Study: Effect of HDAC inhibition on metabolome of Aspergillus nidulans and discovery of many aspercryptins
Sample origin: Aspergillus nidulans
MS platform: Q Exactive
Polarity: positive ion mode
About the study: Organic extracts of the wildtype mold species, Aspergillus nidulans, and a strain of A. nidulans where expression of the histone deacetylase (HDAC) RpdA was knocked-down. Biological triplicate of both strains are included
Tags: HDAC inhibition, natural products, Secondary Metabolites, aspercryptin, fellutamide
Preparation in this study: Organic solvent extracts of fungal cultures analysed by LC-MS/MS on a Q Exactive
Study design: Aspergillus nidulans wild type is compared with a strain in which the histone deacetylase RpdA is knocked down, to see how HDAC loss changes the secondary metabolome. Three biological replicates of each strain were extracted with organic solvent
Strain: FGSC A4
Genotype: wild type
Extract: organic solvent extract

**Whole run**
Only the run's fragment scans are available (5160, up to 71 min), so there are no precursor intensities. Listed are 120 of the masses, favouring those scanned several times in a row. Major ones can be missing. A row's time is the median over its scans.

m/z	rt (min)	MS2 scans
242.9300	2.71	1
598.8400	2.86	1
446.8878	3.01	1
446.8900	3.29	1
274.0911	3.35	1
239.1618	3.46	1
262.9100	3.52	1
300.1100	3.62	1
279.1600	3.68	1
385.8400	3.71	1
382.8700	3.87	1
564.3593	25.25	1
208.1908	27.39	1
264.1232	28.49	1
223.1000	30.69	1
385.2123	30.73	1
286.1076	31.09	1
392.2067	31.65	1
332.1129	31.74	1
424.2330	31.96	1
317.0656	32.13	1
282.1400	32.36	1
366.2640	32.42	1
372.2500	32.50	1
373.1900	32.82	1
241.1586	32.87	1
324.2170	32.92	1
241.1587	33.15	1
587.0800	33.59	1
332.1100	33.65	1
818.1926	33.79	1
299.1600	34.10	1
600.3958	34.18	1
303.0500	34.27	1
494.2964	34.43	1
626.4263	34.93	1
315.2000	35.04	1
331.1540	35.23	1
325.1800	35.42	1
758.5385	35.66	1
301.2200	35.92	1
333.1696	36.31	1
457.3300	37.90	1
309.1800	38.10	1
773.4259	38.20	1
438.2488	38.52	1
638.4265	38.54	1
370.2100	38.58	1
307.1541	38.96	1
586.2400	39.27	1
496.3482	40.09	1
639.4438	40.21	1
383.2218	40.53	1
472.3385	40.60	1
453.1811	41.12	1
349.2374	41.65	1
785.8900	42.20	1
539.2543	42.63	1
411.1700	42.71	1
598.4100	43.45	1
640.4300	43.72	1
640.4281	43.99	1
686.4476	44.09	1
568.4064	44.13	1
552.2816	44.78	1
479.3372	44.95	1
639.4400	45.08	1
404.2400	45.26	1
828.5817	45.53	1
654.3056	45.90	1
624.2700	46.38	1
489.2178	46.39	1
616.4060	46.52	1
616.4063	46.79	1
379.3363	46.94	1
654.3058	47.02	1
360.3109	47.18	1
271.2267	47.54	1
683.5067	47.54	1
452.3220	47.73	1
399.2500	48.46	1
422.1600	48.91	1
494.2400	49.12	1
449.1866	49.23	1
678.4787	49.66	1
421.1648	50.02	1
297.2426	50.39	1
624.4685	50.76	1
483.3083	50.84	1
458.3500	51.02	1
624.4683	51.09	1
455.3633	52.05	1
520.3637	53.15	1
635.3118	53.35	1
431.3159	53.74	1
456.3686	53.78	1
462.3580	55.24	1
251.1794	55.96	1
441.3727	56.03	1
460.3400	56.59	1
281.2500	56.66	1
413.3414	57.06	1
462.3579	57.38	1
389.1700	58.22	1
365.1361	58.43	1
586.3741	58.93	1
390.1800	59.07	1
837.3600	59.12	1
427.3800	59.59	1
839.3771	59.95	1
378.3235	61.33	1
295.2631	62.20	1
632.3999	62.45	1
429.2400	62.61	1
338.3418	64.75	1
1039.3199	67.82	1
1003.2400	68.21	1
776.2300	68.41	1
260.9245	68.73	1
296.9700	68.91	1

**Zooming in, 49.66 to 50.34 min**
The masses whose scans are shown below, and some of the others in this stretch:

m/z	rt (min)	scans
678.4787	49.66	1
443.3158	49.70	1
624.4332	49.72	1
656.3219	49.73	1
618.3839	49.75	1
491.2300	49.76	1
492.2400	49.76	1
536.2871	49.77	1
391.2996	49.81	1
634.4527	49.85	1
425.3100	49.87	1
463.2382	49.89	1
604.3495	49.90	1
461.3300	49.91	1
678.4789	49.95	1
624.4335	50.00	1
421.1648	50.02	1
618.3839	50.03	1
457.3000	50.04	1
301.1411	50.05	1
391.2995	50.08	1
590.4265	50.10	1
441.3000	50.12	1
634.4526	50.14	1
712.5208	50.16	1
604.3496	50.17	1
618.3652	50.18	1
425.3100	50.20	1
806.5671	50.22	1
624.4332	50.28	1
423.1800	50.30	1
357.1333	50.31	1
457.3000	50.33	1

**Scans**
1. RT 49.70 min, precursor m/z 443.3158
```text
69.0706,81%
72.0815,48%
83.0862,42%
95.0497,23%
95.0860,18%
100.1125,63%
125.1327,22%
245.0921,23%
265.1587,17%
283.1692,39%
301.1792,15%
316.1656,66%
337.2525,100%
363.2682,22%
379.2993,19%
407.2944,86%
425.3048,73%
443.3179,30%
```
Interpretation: Ion C28H43O4+, likely [M+H]+ of C28H42O4; structure open. (p = 0.86).
Chance of each structure:
CC(C)C(C)C=CC(C)C1CC2OC23C2=CC(=O)C4(O)CC(O)CCC4(C)C2CCC13C as [M+H]+ (15%)
CC(C)C(C)C=CC(C)C1CCC2(O)C3=CC(=O)C4(O)CC(O)CCC4(C)C3(O)CCC12C as [M+H-H2O]+ (5%)
other (80%)
Peak assignments:
69.0706 = C5H9+
83.0862 = C6H11+
95.0497 = C6H7O+
95.0860 = C7H11+
125.1327 = C9H17+
283.1692 = C19H23O2+ (C9H20O2 lost)
337.2525 = C24H33O+ (C4H10O3 lost)
363.2682 = C26H35O+
379.2993 = C27H39O+ (CH2O2 + H2O lost)
407.2944 = C28H39O2+ (2 H2O lost)
425.3048 = C28H41O3+ (H2O lost)
443.3179 = precursor

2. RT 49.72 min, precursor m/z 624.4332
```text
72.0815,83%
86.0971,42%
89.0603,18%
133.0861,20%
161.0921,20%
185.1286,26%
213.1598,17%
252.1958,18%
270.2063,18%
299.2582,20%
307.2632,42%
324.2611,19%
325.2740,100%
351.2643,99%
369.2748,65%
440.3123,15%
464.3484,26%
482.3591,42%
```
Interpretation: [M+H]+ of C32H57N5O7; a weak lead is emericellamide F, CCCCCCCCC(C)C1CC(=O)NCC(=O)NC(C(C)C)C(=O)NC(CC(C)C)C(=O)NC(C)C(=O)NC(C)C(=O)O1 or something close to it. (p = 0.51). Likely class: Peptidomimetics.
Chance of each structure for C32H57N5O7 [M+H]+:
emericellamide F, CCCCCCCCC(C)C1CC(=O)NCC(=O)NC(C(C)C)C(=O)NC(CC(C)C)C(=O)NC(C)C(=O)NC(C)C(=O)O1 (24%)
emericellamide E, CCCCCCCCCC1OC(=O)C(C)NC(=O)C(C)NC(=O)C(CC(C)C)NC(=O)C(C(C)C)NC(=O)CNC(=O)C1C (11%)
other (65%)
Peak assignments:
72.0815 = C4H10N+
86.0971 = C5H12N+
161.0921 = C6H13N2O3+
185.1286 = C9H17N2O2+
213.1598 = C11H21N2O2+
252.1958 = C15H26NO2+
270.2063 = C15H28NO3+
299.2582 = C18H35O3+
307.2632 = C20H35O2+
324.2611 = C13H34N5O4+
325.2740 = C20H37O3+
351.2643 = C20H35N2O3+
440.3123 = C23H42N3O5+ (C9H16N2O2 lost)
464.3484 = C26H46N3O4+ (C6H12N2O3 lost)
482.3591 = C26H48N3O5+ (C6H10N2O2 lost)

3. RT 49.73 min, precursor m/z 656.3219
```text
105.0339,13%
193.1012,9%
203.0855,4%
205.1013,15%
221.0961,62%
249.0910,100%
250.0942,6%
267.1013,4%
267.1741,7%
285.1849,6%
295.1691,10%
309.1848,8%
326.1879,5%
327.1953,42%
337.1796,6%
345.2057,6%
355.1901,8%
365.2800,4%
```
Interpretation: Tentative formulas, best first: C39H46NO8+, score 0.36.

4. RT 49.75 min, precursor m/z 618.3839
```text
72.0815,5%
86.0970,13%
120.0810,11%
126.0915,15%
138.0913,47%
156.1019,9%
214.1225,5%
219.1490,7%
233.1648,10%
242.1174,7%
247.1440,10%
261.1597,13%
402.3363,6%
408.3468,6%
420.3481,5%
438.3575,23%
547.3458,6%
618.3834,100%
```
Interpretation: Fragments with one fitting formula: 126.0915 C7H12NO+, 120.0810 C8H10N+, 86.0970 C5H12N+, 72.0815 C4H10N+. Possible markers: 120.0810 (phenylalanine immonium), 86.0970 (leucine or isoleucine immonium).

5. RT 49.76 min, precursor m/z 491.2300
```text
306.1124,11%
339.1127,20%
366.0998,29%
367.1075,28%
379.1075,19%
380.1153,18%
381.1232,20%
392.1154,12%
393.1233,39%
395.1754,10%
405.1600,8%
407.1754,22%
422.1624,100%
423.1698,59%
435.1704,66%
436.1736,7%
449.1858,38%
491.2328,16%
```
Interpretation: Composition C32H31N2O3+; not identified further. (p = 0.99). Likely class: Prenol lipids.
Peak assignments:
306.1124 = C19H16NO3+ (C13H15N lost)
339.1127 = C22H15N2O2+ (C10H16O lost)
366.0998 = C23H14N2O3+•
367.1075 = C23H15N2O3+ (C9H16 lost)
379.1075 = C24H15N2O3+ (C8H16 lost)
380.1153 = C24H16N2O3+•
381.1232 = C24H17N2O3+ (C8H14 lost)
392.1154 = C25H16N2O3+•
393.1233 = C25H17N2O3+ (C7H14 lost)
395.1754 = C26H23N2O2+ (C6H8O lost)
405.1600 = C27H21N2O2+ (C5H10O lost)
407.1754 = C27H23N2O2+ (C5H8O lost)
422.1624 = C27H22N2O3+•
423.1698 = C27H23N2O3+ (C5H8 lost)
435.1704 = C28H23N2O3+ (C4H8 lost)
449.1858 = C29H25N2O3+ (C3H6 lost)
491.2328 = precursor

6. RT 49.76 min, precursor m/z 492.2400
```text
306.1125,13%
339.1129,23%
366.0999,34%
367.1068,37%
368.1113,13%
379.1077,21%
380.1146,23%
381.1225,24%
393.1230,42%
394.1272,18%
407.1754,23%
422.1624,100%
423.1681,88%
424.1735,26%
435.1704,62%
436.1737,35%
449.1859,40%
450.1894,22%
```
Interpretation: Tentative formulas, best first: C29H34NO6+, score 0.15.

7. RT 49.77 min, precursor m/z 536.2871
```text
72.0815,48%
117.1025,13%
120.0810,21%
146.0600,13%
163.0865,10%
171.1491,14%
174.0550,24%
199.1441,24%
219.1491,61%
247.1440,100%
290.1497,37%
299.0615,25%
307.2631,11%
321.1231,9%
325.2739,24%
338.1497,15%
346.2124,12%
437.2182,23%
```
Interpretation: Ion C29H38N5O5+, likely [M+H]+ of C29H37N5O5; structure open. (p = 0.79).
Peak assignments:
72.0815 = C4H10N+
117.1025 = C5H13N2O+
120.0810 = C8H10N+
146.0600 = C9H8NO+
163.0865 = C9H11N2O+
171.1491 = C9H19N2O+
174.0550 = C10H8NO2+
199.1441 = C10H19N2O2+
219.1491 = C13H19N2O+
247.1440 = C14H19N2O2+
290.1497 = C15H20N3O3+
338.1497 = C19H20N3O3+ (C10H18N2O2 lost)
346.2124 = C19H28N3O3+ (C10H10N2O2 lost)
437.2182 = C24H29N4O4+ (C5H9NO lost)

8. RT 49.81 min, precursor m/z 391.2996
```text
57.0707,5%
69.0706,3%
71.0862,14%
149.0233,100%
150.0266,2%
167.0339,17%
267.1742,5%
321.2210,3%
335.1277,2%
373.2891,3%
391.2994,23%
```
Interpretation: Best ion formula, uncertain: C28H39O+. Another ion of the same compound would help confirm this. Some main peaks are unassigned, so the spectrum may be mixed.

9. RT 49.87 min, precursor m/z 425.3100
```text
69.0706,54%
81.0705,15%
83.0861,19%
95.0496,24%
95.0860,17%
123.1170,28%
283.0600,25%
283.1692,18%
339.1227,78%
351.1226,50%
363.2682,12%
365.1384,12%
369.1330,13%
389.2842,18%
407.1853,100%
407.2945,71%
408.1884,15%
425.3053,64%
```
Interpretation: Fragments with one fitting formula: 123.1170 C9H15+, 95.0860 C7H11+, 95.0496 C6H7O+, 83.0861 C6H11+, 81.0705 C6H9+, 69.0706 C5H9+.

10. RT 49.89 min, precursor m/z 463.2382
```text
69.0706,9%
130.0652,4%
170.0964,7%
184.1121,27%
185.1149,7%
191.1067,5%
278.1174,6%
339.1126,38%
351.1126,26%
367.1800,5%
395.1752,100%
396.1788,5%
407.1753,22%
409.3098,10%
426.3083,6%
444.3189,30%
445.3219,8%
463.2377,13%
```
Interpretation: Neutral losses: C4H8 to 407.1753, C5H8 to 395.1752. Fragments with one fitting formula: 170.0964 C12H12N+, 69.0706 C5H9+.

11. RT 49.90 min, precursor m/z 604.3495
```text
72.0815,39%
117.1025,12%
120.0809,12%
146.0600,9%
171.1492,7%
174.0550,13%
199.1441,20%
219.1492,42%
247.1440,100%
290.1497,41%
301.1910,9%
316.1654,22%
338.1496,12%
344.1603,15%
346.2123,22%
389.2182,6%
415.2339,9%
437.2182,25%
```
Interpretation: [M+H]+ of C34H45N5O5; a weak lead is Nidulanin A, C=CC(C)(C)Nc1ccccc1C(=O)CC1NC(=O)C(C(C)C)NC(=O)C(C(C)C)NC(=O)C(Cc2ccccc2)NC1=O or something close to it. (p = 0.51). Likely class: Carboxylic acids and derivatives.
Chance of each structure for C34H45N5O5 [M+H]+:
Nidulanin A, C=CC(C)(C)Nc1ccccc1C(=O)CC1NC(=O)C(C(C)C)NC(=O)C(C(C)C)NC(=O)C(Cc2ccccc2)NC1=O (39%)
C=CC(C)(C)Nc1ccccc1C(=O)CC1NC(=O)C(Cc2ccccc2)NC(=O)C(C(C)C)NC(=O)C(C(C)C)NC1=O (16%)
other (45%)
Peak assignments:
72.0815 = C4H10N+
117.1025 = C5H13N2O+
120.0809 = C8H10N+
146.0600 = C9H8NO+
171.1492 = C9H19N2O+
174.0550 = C10H8NO2+
199.1441 = C10H19N2O2+
219.1492 = C13H19N2O+
247.1440 = C14H19N2O2+
290.1497 = C15H20N3O3+
301.1910 = C18H25N2O2+
316.1654 = C17H22N3O3+
338.1496 = C19H20N3O3+
344.1603 = C18H22N3O4+
346.2123 = C19H28N3O3+
389.2182 = C20H29N4O4+
415.2339 = C22H31N4O4+ (C12H15NO lost)
437.2182 = C24H29N4O4+ (C10H17NO lost)

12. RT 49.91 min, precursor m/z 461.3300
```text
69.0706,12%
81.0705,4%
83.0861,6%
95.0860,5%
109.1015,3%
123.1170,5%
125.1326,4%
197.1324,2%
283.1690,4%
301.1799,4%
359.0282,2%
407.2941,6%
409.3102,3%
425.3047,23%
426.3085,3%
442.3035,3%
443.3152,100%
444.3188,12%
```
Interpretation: Fragments with one fitting formula: 123.1170 C9H15+, 83.0861 C6H11+, 69.0706 C5H9+.

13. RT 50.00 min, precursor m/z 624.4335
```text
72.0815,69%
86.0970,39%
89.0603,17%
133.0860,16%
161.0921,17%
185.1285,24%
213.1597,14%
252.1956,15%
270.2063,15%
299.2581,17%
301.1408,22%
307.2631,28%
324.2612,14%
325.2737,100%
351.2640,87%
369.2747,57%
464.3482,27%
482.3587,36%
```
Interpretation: [M+H]+ of C32H57N5O7; a weak lead is emericellamide F, CCCCCCCCC(C)C1CC(=O)NCC(=O)NC(C(C)C)C(=O)NC(CC(C)C)C(=O)NC(C)C(=O)NC(C)C(=O)O1 or something close to it. (p = 0.51). Likely class: Peptidomimetics.
Chance of each structure for C32H57N5O7 [M+H]+:
emericellamide F, CCCCCCCCC(C)C1CC(=O)NCC(=O)NC(C(C)C)C(=O)NC(CC(C)C)C(=O)NC(C)C(=O)NC(C)C(=O)O1 (24%)
emericellamide E, CCCCCCCCCC1OC(=O)C(C)NC(=O)C(C)NC(=O)C(CC(C)C)NC(=O)C(C(C)C)NC(=O)CNC(=O)C1C (11%)
other (65%)
Peak assignments:
72.0815 = C4H10N+
86.0970 = C5H12N+
161.0921 = C6H13N2O3+
185.1285 = C9H17N2O2+
213.1597 = C11H21N2O2+
270.2063 = C15H28NO3+
299.2581 = C18H35O3+
301.1408 = C13H21N2O6+
324.2612 = C13H34N5O4+
464.3482 = C26H46N3O4+ (C6H12N2O3 lost)
482.3587 = C26H48N3O5+ (C6H10N2O2 lost)

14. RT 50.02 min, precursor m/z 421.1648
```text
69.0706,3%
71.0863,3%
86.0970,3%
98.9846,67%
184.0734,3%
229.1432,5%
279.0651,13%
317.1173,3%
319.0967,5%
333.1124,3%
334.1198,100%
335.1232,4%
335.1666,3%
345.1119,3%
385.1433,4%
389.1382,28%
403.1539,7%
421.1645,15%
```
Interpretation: Ion C25H25O6+, likely [M+H]+ of C25H24O6; structure open. (p = 0.94).
Peak assignments:
279.0651 = C17H11O4+ (C8H14O2 lost)
319.0967 = C20H15O4+ (C5H10O2 lost)
334.1198 = C21H18O4+•
385.1433 = C25H21O4+ (2 H2O lost)
389.1382 = C24H21O5+ (CH4O lost)
403.1539 = C25H23O5+ (H2O lost)
421.1645 = precursor

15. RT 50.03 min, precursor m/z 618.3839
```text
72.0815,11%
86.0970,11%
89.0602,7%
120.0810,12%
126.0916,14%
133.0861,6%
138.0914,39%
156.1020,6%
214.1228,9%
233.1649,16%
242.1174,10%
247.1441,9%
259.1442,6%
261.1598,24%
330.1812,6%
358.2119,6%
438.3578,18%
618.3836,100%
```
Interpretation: Fragments with one fitting formula: 133.0861 C6H13O3+, 126.0916 C7H12NO+, 120.0810 C8H10N+, 89.0602 C4H9O2+, 86.0970 C5H12N+, 72.0815 C4H10N+. Possible markers: 120.0810 (phenylalanine immonium), 89.0602 (polyethylene glycol unit), 86.0970 (leucine or isoleucine immonium).

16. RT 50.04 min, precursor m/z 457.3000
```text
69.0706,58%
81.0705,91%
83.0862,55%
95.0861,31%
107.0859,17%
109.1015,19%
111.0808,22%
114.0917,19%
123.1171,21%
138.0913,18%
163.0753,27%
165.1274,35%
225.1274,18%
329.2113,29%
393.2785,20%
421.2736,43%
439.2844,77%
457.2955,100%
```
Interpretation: Fragments with one fitting formula: 123.1171 C9H15+, 114.0917 C6H12NO+, 111.0808 C7H11O+, 109.1015 C8H13+, 107.0859 C8H11+, 95.0861 C7H11+, 83.0862 C6H11+, 81.0705 C6H9+, 69.0706 C5H9+.

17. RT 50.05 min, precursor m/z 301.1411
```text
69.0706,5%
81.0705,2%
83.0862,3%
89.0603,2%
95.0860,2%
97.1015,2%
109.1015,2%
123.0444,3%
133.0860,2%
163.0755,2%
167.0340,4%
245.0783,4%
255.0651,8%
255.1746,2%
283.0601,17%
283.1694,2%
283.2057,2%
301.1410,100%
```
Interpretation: Ion C16H22NaO4+, likely [M+Na]+ of C16H22O4; structure open. This scan alone may not settle the call. (p = 0.83).
Peak assignments:
69.0706 = C5H9+
81.0705 = C6H9+
83.0862 = C6H11+
95.0860 = C7H11+
97.1015 = C7H13+
109.1015 = C8H13+ (C8H9NaO4 lost)
123.0444 = C7H7O2+ (C9H15NaO2 lost)
163.0755 = C10H11O2+ (C6H11NaO2 lost)
167.0340 = C8H7O4+ (C8H15Na lost)
245.0783 = C12H14NaO4+ (C4H8 lost)
301.1410 = precursor

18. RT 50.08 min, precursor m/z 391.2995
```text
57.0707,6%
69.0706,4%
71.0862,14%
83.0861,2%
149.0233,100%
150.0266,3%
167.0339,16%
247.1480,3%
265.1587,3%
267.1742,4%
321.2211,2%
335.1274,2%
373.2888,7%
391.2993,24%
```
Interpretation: Composition C28H39O+; not identified further. Another ion of the same compound would help confirm this. Some main peaks are unassigned, so the spectrum may be mixed.

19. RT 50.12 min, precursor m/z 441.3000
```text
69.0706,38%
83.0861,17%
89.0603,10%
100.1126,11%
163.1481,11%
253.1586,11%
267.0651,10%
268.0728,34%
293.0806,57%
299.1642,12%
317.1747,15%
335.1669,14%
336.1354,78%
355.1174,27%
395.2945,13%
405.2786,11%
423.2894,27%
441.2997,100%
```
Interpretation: Best ion formula, uncertain: C28H41O4+.

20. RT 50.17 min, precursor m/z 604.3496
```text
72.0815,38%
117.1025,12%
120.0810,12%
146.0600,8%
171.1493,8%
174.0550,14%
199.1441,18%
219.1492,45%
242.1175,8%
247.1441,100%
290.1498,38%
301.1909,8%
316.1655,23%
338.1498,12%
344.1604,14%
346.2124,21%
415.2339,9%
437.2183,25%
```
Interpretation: [M+H]+ of C34H45N5O5; a weak lead is Nidulanin A, C=CC(C)(C)Nc1ccccc1C(=O)CC1NC(=O)C(C(C)C)NC(=O)C(C(C)C)NC(=O)C(Cc2ccccc2)NC1=O or something close to it. (p = 0.51). Likely class: Carboxylic acids and derivatives.
Chance of each structure for C34H45N5O5 [M+H]+:
Nidulanin A, C=CC(C)(C)Nc1ccccc1C(=O)CC1NC(=O)C(C(C)C)NC(=O)C(C(C)C)NC(=O)C(Cc2ccccc2)NC1=O (39%)
C=CC(C)(C)Nc1ccccc1C(=O)CC1NC(=O)C(Cc2ccccc2)NC(=O)C(C(C)C)NC(=O)C(C(C)C)NC1=O (16%)
other (45%)
Peak assignments:
72.0815 = C4H10N+
117.1025 = C5H13N2O+
120.0810 = C8H10N+
146.0600 = C9H8NO+
171.1493 = C9H19N2O+
174.0550 = C10H8NO2+
199.1441 = C10H19N2O2+
219.1492 = C13H19N2O+
242.1175 = C15H16NO2+
247.1441 = C14H19N2O2+
290.1498 = C15H20N3O3+
316.1655 = C17H22N3O3+
338.1498 = C19H20N3O3+
344.1604 = C18H22N3O4+
346.2124 = C19H28N3O3+
415.2339 = C22H31N4O4+ (C12H15NO lost)
437.2183 = C24H29N4O4+ (C10H17NO lost)

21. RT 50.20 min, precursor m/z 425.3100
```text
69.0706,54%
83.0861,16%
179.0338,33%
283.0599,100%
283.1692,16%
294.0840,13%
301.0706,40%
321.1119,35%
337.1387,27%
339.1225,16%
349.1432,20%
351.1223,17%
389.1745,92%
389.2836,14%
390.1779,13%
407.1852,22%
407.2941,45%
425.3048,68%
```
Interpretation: Fragments with one fitting formula: 83.0861 C6H11+, 69.0706 C5H9+.

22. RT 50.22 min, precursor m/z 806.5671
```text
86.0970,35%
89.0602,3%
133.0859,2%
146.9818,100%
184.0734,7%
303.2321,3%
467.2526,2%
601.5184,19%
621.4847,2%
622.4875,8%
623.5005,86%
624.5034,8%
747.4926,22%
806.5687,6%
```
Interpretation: Best ion formula, uncertain: C44H82NNaO8P+. (p = 0.63). Likely class: Glycerophospholipids.
Peak assignments:
86.0970 = C5H12N+
146.9818 = C2H5NaO4P+
747.4926 = C41H73NaO8P+ (C3H9N lost)
806.5687 = precursor

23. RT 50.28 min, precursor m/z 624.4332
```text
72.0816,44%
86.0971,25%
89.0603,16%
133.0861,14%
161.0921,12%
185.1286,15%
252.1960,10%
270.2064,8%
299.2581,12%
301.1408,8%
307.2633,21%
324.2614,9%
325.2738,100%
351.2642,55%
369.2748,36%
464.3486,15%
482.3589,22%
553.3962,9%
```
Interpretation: [M+H]+ of C32H57N5O7; a weak lead is emericellamide F, CCCCCCCCC(C)C1CC(=O)NCC(=O)NC(C(C)C)C(=O)NC(CC(C)C)C(=O)NC(C)C(=O)NC(C)C(=O)O1 or something close to it. (p = 0.50). Likely class: Peptidomimetics.
Chance of each structure for C32H57N5O7 [M+H]+:
emericellamide F, CCCCCCCCC(C)C1CC(=O)NCC(=O)NC(C(C)C)C(=O)NC(CC(C)C)C(=O)NC(C)C(=O)NC(C)C(=O)O1 (24%)
emericellamide E, CCCCCCCCCC1OC(=O)C(C)NC(=O)C(C)NC(=O)C(CC(C)C)NC(=O)C(C(C)C)NC(=O)CNC(=O)C1C (11%)
other (65%)
Peak assignments:
72.0816 = C4H10N+
86.0971 = C5H12N+
161.0921 = C6H13N2O3+
185.1286 = C9H17N2O2+
252.1960 = C15H26NO2+
270.2064 = C15H28NO3+
299.2581 = C18H35O3+
301.1408 = C13H21N2O6+
307.2633 = C20H35O2+
324.2614 = C13H34N5O4+
325.2738 = C20H37O3+
464.3486 = C26H46N3O4+ (C6H12N2O3 lost)
482.3589 = C26H48N3O5+ (C6H10N2O2 lost)
553.3962 = C29H53N4O6+ (C3H5NO lost)

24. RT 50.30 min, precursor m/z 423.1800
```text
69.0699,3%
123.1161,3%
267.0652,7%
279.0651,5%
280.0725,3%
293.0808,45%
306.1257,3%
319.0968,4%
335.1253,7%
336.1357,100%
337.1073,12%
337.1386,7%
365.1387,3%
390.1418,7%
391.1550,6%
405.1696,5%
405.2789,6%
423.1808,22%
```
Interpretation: Ion C25H27O6+, likely [M+H]+ of C25H26O6; structure open. (p = 0.97). Likely class: Benzopyrans.
Peak assignments:
267.0652 = C16H11O4+ (C9H16O2 lost)
279.0651 = C17H11O4+ (C8H16O2 lost)
293.0808 = C18H13O4+ (C7H14O2 lost)
336.1357 = C21H20O4+•
337.1073 = C20H17O5+ (C5H10O lost)
391.1550 = C24H23O5+ (CH4O lost)
405.1696 = C25H25O5+ (H2O lost)
423.1808 = precursor

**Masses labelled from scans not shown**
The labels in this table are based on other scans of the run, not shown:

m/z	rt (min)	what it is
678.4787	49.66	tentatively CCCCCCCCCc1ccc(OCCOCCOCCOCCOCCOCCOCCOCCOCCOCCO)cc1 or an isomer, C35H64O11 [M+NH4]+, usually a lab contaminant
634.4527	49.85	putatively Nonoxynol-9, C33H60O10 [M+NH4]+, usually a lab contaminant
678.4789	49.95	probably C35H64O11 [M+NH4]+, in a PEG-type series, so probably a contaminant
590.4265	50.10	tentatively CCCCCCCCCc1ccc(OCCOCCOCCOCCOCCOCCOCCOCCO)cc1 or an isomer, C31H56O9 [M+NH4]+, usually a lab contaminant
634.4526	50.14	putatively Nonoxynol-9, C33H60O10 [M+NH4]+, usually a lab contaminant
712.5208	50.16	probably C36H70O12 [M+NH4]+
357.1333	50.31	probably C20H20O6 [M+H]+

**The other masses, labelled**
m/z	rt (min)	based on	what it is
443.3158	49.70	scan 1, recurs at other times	probably C28H42O4 [M+H]+ (perhaps background, or a peak's tail)
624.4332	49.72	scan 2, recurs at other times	tentatively emericellamide F or an isomer, C32H57N5O7 [M+H]+ (perhaps background, or a peak's tail)
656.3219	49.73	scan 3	no label
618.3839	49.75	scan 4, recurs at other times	no label (perhaps background, or a peak's tail)
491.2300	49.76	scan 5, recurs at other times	C32H31N2O3+ (perhaps background, or a peak's tail)
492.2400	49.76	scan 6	no label
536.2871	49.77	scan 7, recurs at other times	probably C29H37N5O5 [M+H]+ (perhaps background, or a peak's tail)
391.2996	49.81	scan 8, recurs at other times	tentatively C28H39O+ (the spectrum may be mixed) (perhaps background, or a peak's tail)
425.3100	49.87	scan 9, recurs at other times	no label (perhaps background, or a peak's tail)
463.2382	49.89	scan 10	no label
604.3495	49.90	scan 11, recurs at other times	tentatively Nidulanin A or an isomer, C34H45N5O5 [M+H]+ (perhaps background, or a peak's tail)
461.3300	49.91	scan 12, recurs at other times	no label (perhaps background, or a peak's tail)
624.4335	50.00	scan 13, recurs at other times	tentatively emericellamide F or an isomer, C32H57N5O7 [M+H]+ (perhaps background, or a peak's tail)
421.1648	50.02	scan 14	probably C25H24O6 [M+H]+
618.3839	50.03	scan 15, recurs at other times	no label (perhaps background, or a peak's tail)
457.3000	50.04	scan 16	no label
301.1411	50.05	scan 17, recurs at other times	probably C16H22O4 [M+Na]+ (perhaps background, or a peak's tail)
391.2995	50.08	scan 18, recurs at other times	probably C28H39O+ (the spectrum may be mixed) (perhaps background, or a peak's tail)
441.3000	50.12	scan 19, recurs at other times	tentatively C28H41O4+ (perhaps background, or a peak's tail)
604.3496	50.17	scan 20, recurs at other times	tentatively Nidulanin A or an isomer, C34H45N5O5 [M+H]+ (perhaps background, or a peak's tail)
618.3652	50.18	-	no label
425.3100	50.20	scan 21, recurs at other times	no label (perhaps background, or a peak's tail)
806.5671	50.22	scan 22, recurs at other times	tentatively C44H82NNaO8P+ (perhaps background, or a peak's tail)
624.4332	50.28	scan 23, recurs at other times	tentatively emericellamide F or an isomer, C32H57N5O7 [M+H]+ (perhaps background, or a peak's tail)
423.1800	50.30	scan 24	probably C25H26O6 [M+H]+
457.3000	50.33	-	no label